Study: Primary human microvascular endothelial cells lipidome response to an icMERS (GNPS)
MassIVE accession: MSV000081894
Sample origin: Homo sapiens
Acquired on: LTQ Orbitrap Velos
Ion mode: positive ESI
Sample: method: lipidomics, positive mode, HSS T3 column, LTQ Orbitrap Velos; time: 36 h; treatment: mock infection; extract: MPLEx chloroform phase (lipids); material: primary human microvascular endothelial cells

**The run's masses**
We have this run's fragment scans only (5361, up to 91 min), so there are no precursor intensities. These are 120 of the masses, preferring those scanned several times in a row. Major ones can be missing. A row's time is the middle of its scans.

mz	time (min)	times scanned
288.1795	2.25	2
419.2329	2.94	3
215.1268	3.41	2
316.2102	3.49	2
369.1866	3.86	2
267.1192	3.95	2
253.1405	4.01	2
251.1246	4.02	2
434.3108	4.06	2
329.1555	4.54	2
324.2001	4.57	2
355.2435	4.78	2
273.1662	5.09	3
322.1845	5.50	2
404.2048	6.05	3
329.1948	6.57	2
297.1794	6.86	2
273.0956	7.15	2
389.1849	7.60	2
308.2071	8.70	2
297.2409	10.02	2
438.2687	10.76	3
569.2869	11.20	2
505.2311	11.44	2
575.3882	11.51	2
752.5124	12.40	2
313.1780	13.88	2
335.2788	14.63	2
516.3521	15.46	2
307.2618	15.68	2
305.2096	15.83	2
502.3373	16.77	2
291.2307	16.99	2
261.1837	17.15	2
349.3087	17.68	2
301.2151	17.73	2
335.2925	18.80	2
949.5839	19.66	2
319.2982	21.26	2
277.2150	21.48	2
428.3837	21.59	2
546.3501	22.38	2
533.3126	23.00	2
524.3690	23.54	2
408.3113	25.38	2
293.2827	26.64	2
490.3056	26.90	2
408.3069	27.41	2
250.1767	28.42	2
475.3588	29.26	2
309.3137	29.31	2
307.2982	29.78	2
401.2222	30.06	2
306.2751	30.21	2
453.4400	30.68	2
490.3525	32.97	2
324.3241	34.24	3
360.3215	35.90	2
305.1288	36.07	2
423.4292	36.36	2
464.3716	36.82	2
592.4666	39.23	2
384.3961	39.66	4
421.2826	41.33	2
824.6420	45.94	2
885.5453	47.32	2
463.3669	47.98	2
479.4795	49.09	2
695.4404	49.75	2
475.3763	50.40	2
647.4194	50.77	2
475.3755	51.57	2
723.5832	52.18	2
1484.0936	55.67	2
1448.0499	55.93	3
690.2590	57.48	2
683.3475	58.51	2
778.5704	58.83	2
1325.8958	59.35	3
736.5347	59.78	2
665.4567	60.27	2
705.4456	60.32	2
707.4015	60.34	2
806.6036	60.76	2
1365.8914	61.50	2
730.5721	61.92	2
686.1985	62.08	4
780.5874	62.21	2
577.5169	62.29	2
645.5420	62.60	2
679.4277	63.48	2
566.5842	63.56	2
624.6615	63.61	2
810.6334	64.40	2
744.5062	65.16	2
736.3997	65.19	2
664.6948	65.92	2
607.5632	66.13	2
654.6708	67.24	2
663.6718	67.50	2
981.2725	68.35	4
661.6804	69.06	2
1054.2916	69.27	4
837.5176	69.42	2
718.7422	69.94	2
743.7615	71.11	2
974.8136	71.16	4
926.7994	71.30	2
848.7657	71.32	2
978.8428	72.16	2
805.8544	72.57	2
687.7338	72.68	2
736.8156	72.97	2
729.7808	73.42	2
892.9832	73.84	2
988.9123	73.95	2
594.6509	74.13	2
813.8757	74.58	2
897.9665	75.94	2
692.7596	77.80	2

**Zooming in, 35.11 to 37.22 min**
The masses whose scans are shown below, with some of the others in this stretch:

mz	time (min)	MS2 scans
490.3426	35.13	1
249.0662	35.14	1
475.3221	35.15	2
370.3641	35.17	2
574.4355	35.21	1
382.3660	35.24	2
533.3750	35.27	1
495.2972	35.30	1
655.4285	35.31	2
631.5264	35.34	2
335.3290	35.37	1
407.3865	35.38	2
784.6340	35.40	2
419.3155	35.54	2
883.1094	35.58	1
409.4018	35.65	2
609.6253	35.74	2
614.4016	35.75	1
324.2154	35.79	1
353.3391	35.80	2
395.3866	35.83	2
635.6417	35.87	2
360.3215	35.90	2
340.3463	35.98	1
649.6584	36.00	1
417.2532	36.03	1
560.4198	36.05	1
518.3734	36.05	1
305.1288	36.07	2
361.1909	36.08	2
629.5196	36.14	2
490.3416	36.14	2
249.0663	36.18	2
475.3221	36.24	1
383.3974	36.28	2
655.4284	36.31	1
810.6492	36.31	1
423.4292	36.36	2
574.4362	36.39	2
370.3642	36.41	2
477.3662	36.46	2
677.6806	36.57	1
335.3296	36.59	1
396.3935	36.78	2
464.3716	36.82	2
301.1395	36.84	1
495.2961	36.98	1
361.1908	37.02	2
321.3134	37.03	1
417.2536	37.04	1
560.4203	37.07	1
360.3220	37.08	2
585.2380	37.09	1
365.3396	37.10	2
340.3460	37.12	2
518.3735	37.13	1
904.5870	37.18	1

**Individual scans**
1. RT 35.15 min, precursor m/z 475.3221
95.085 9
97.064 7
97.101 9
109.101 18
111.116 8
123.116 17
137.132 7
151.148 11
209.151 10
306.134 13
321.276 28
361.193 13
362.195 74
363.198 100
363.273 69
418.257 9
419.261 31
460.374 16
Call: Mass differences fit C4H8 to 419.261. By mass alone: 151.148 C11H19+, 123.116 C9H15+, 109.101 C8H13+, 97.101 C7H13+, 95.085 C7H11+. No formula scored well. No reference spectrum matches.

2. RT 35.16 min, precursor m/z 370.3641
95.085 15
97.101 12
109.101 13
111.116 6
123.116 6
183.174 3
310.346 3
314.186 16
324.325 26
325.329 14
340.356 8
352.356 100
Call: By mass alone: 123.116 C9H15+, 111.116 C8H15+, 109.101 C8H13+, 97.101 C7H13+, 95.085 C7H11+. No formula scored well. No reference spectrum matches.

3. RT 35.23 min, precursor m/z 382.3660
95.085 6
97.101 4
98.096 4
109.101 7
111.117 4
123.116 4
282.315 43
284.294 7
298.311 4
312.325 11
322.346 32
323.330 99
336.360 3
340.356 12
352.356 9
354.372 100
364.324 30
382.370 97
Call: Mass differences fit CO to 354.372, C2H2O to 340.356, C2H4O2 to 322.346. By mass alone: 109.101 C8H13+, 95.085 C7H11+. Formula candidates: C24H48NO2+ 0.90. Top candidate: [M+H]+ of C24H47NO2. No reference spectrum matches.

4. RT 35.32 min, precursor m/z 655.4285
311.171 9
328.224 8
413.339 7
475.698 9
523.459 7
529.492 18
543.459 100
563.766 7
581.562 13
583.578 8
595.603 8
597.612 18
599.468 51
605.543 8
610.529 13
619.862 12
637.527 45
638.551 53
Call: Tentative composition C38H59N2O7+. Another ion of the same compound would help confirm this. Much of the strong signal is not assigned to this ion.

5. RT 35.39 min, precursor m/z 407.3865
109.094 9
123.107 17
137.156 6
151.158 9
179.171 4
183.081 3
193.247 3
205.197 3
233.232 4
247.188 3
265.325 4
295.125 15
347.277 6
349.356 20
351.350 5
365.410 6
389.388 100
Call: The ion is C27H51O2+. This scan alone may not settle the call. Much of the strong signal is not assigned to this ion.

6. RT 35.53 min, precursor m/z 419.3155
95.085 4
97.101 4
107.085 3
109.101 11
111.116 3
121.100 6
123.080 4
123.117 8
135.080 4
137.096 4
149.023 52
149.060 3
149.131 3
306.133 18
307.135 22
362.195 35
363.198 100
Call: C26H43O4+; most likely C26H42O4 as [M+H]+. No structure assigned. Much of the strong signal is not assigned to this ion.

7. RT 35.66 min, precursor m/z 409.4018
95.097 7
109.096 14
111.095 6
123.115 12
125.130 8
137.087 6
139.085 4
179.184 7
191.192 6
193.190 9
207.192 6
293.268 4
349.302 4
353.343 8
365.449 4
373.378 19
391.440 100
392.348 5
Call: The ion is C27H53O2+. This scan alone may not settle the call. Much of the strong signal is not assigned to this ion.

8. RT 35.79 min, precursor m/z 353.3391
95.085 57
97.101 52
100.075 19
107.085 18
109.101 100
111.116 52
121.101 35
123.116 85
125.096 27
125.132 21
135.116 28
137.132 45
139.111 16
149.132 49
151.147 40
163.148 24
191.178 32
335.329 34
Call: Mass differences fit H2O to 335.329. C23H45O2+; most likely C23H44O2 as [M+H]+. No structure assigned. Estimated probability 0.89.

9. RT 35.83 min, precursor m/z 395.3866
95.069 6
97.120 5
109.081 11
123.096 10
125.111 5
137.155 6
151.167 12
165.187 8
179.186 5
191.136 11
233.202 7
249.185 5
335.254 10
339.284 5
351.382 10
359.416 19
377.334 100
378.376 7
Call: The ion is C26H51O2+. This scan alone may not settle the call. Much of the strong signal is not assigned to this ion.

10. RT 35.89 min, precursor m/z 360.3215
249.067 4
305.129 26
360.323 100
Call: The ion is C22H43NNaO+. Another ion of the same compound would help confirm this.

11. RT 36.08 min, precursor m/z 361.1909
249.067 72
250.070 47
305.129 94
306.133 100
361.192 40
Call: Mass differences fit C4H8 to 305.129. Tentative composition C21H30O3P+. Estimated probability 0.67.
Structure candidates for C21H29O3P [M+H]+, most likely first:
0.08 CC(C)(C)c1ccc(OP(C)(=O)Oc2ccc(C(C)(C)C)cc2)cc1
0.04 CC(C)(C)c1ccccc1OP(C)(=O)Oc1ccccc1C(C)(C)C (in silico)
0.03 COP(Oc1ccc(C(C)(C)C)cc1)Oc1ccc(C(C)(C)C)cc1 (in silico)
0.85 none of these

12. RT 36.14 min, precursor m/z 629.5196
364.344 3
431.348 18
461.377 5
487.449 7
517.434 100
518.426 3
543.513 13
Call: Formula candidates: C39H69N2O4+ 0.09. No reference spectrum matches.

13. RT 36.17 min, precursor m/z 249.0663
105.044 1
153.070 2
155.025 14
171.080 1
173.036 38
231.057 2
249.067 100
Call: C13H14O3P+; most likely C13H13O3P as [M+H]+. No structure assigned. Estimated probability 0.98.
Structure candidates for C13H13O3P [M+H]+, most likely first:
0.43 [methyl(phenoxy)phosphoryl]oxybenzene, CP(=O)(Oc1ccccc1)Oc1ccccc1
0.57 none of these

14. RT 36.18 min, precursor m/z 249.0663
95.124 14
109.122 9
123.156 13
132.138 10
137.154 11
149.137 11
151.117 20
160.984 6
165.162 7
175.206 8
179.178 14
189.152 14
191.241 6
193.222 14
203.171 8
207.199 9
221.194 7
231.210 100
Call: The ion is C13H14O3P+. This scan alone may not settle the call.

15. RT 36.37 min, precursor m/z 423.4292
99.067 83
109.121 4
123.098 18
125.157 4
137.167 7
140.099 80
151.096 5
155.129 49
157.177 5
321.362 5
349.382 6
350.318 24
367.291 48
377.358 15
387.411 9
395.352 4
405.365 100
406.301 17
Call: Tentative composition C27H55N2O+. This scan alone may not settle the call. Much of the strong signal is not assigned to this ion.

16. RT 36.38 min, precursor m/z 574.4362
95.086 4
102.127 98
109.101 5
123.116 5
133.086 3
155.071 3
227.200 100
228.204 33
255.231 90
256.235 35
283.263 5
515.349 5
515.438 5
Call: By mass alone: 109.101 C8H13+, 102.127 C6H16N+. Formula candidates: C35H61NO3P+ 0.10. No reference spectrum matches.

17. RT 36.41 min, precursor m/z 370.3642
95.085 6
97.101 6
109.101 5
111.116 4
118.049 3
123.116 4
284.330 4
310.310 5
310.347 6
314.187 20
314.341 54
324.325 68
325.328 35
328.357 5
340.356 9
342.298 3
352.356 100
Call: Tentative composition C23H48NO2+. This scan alone may not settle the call. Estimated probability 0.62.

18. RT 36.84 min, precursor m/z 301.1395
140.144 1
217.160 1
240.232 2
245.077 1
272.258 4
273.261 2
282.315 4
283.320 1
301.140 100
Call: Mass differences fit C4H8 to 245.077. Tentative composition C16H22NaO4+.

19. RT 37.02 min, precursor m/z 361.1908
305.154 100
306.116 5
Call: Tentative composition C20H26FN2O3+. Estimated probability 0.54.
Structure candidates for C20H25FN2O3 [M+H]+, most likely first:
0.36 Flobetapir, CNc1ccc(C=Cc2ccc(OCCOCCOCCF)nc2)cc1
0.64 none of these

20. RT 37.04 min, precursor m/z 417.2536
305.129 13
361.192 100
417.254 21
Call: Mass differences fit C4H8 to 361.192. C25H38O3P+; most likely C25H37O3P as [M+H]+. No structure assigned. This scan alone may not settle the call. Estimated probability 0.84.
Structure candidates for C25H37O3P [M+H]+, most likely first:
0.06 CC(C)(C)c1ccc(OP(C)(=O)Oc2ccc(C(C)(C)C)cc2C(C)(C)C)cc1 (in silico)
0.04 Cc1ccc(OP(O)Oc2ccc(C(C)(C)C)cc2C(C)(C)C)c(C(C)(C)C)c1
0.03 Cc1cc(C(C)(C)C)ccc1OP(O)Oc1ccc(C(C)(C)C)cc1C(C)(C)C
0.87 none of these

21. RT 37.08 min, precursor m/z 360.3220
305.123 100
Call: The ion is C22H43NNaO+. Another ion of the same compound would help confirm this. Much of the strong signal is not assigned to this ion.

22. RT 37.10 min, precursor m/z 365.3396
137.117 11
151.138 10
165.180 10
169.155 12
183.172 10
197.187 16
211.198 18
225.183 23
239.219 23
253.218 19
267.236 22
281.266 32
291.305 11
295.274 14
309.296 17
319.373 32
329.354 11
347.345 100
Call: The ion is C24H45O2+. This scan alone may not settle the call. Much of the strong signal is not assigned to this ion.

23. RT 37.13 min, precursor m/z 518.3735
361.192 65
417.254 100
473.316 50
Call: Mass differences fit C2H7N to 473.316. Formula candidates: C31H53NO3P+ 0.23. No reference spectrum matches.

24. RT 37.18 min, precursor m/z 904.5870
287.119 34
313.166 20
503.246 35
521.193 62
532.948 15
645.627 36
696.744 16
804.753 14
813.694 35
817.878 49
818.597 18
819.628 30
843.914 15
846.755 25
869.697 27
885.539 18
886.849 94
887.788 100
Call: Tentative composition C47H87NO13P+. Much of the strong signal is not assigned to this ion.

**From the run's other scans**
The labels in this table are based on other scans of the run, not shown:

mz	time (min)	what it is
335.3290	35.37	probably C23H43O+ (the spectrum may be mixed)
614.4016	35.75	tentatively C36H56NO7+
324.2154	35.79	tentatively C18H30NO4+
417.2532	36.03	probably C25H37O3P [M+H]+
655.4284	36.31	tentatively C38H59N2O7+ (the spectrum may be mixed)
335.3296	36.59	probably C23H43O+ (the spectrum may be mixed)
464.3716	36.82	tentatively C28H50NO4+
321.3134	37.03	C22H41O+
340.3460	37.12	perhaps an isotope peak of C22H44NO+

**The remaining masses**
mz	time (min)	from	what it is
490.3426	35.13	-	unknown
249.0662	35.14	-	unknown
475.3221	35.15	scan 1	unknown
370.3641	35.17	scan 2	unknown
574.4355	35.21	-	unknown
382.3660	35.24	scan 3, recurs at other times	unknown (perhaps background, or a peak's tail)
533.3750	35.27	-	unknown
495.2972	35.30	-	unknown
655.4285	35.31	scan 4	tentatively C38H59N2O7+ (the spectrum may be mixed)
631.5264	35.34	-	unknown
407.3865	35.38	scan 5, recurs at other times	probably C27H51O2+ (the spectrum may be mixed) (perhaps background, or a peak's tail)
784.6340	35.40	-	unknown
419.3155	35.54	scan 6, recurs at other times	probably C26H42O4 [M+H]+ (the spectrum may be mixed) (perhaps background, or a peak's tail)
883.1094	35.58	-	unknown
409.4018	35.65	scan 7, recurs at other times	probably C27H53O2+ (the spectrum may be mixed) (perhaps background, or a peak's tail)
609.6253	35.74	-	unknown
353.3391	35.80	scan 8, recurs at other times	probably C23H44O2 [M+H]+ (perhaps background, or a peak's tail)
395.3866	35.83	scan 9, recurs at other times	probably C26H51O2+ (the spectrum may be mixed) (perhaps background, or a peak's tail)
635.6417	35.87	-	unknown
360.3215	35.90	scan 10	probably C22H43NNaO+
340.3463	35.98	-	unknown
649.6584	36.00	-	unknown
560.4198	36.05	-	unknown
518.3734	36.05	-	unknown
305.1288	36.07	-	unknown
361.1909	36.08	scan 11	tentatively C21H30O3P+
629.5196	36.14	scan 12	unknown
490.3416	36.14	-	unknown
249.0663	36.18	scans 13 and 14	probably C13H13O3P [M+H]+
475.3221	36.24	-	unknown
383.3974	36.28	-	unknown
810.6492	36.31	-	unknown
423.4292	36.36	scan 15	tentatively C27H55N2O+ (the spectrum may be mixed)
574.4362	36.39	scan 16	unknown
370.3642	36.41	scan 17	tentatively C23H48NO2+
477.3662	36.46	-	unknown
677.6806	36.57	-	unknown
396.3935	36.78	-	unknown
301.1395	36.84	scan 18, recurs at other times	tentatively C16H22NaO4+ (perhaps background, or a peak's tail)
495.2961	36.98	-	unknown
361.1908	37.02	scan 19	tentatively C20H26FN2O3+
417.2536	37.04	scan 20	probably C25H37O3P [M+H]+
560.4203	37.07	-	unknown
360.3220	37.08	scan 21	probably C22H43NNaO+ (the spectrum may be mixed)
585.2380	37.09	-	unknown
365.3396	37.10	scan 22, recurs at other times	probably C24H45O2+ (the spectrum may be mixed) (perhaps background, or a peak's tail)
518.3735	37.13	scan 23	unknown
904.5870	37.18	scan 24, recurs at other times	tentatively C47H87NO13P+ (the spectrum may be mixed) (perhaps background, or a peak's tail)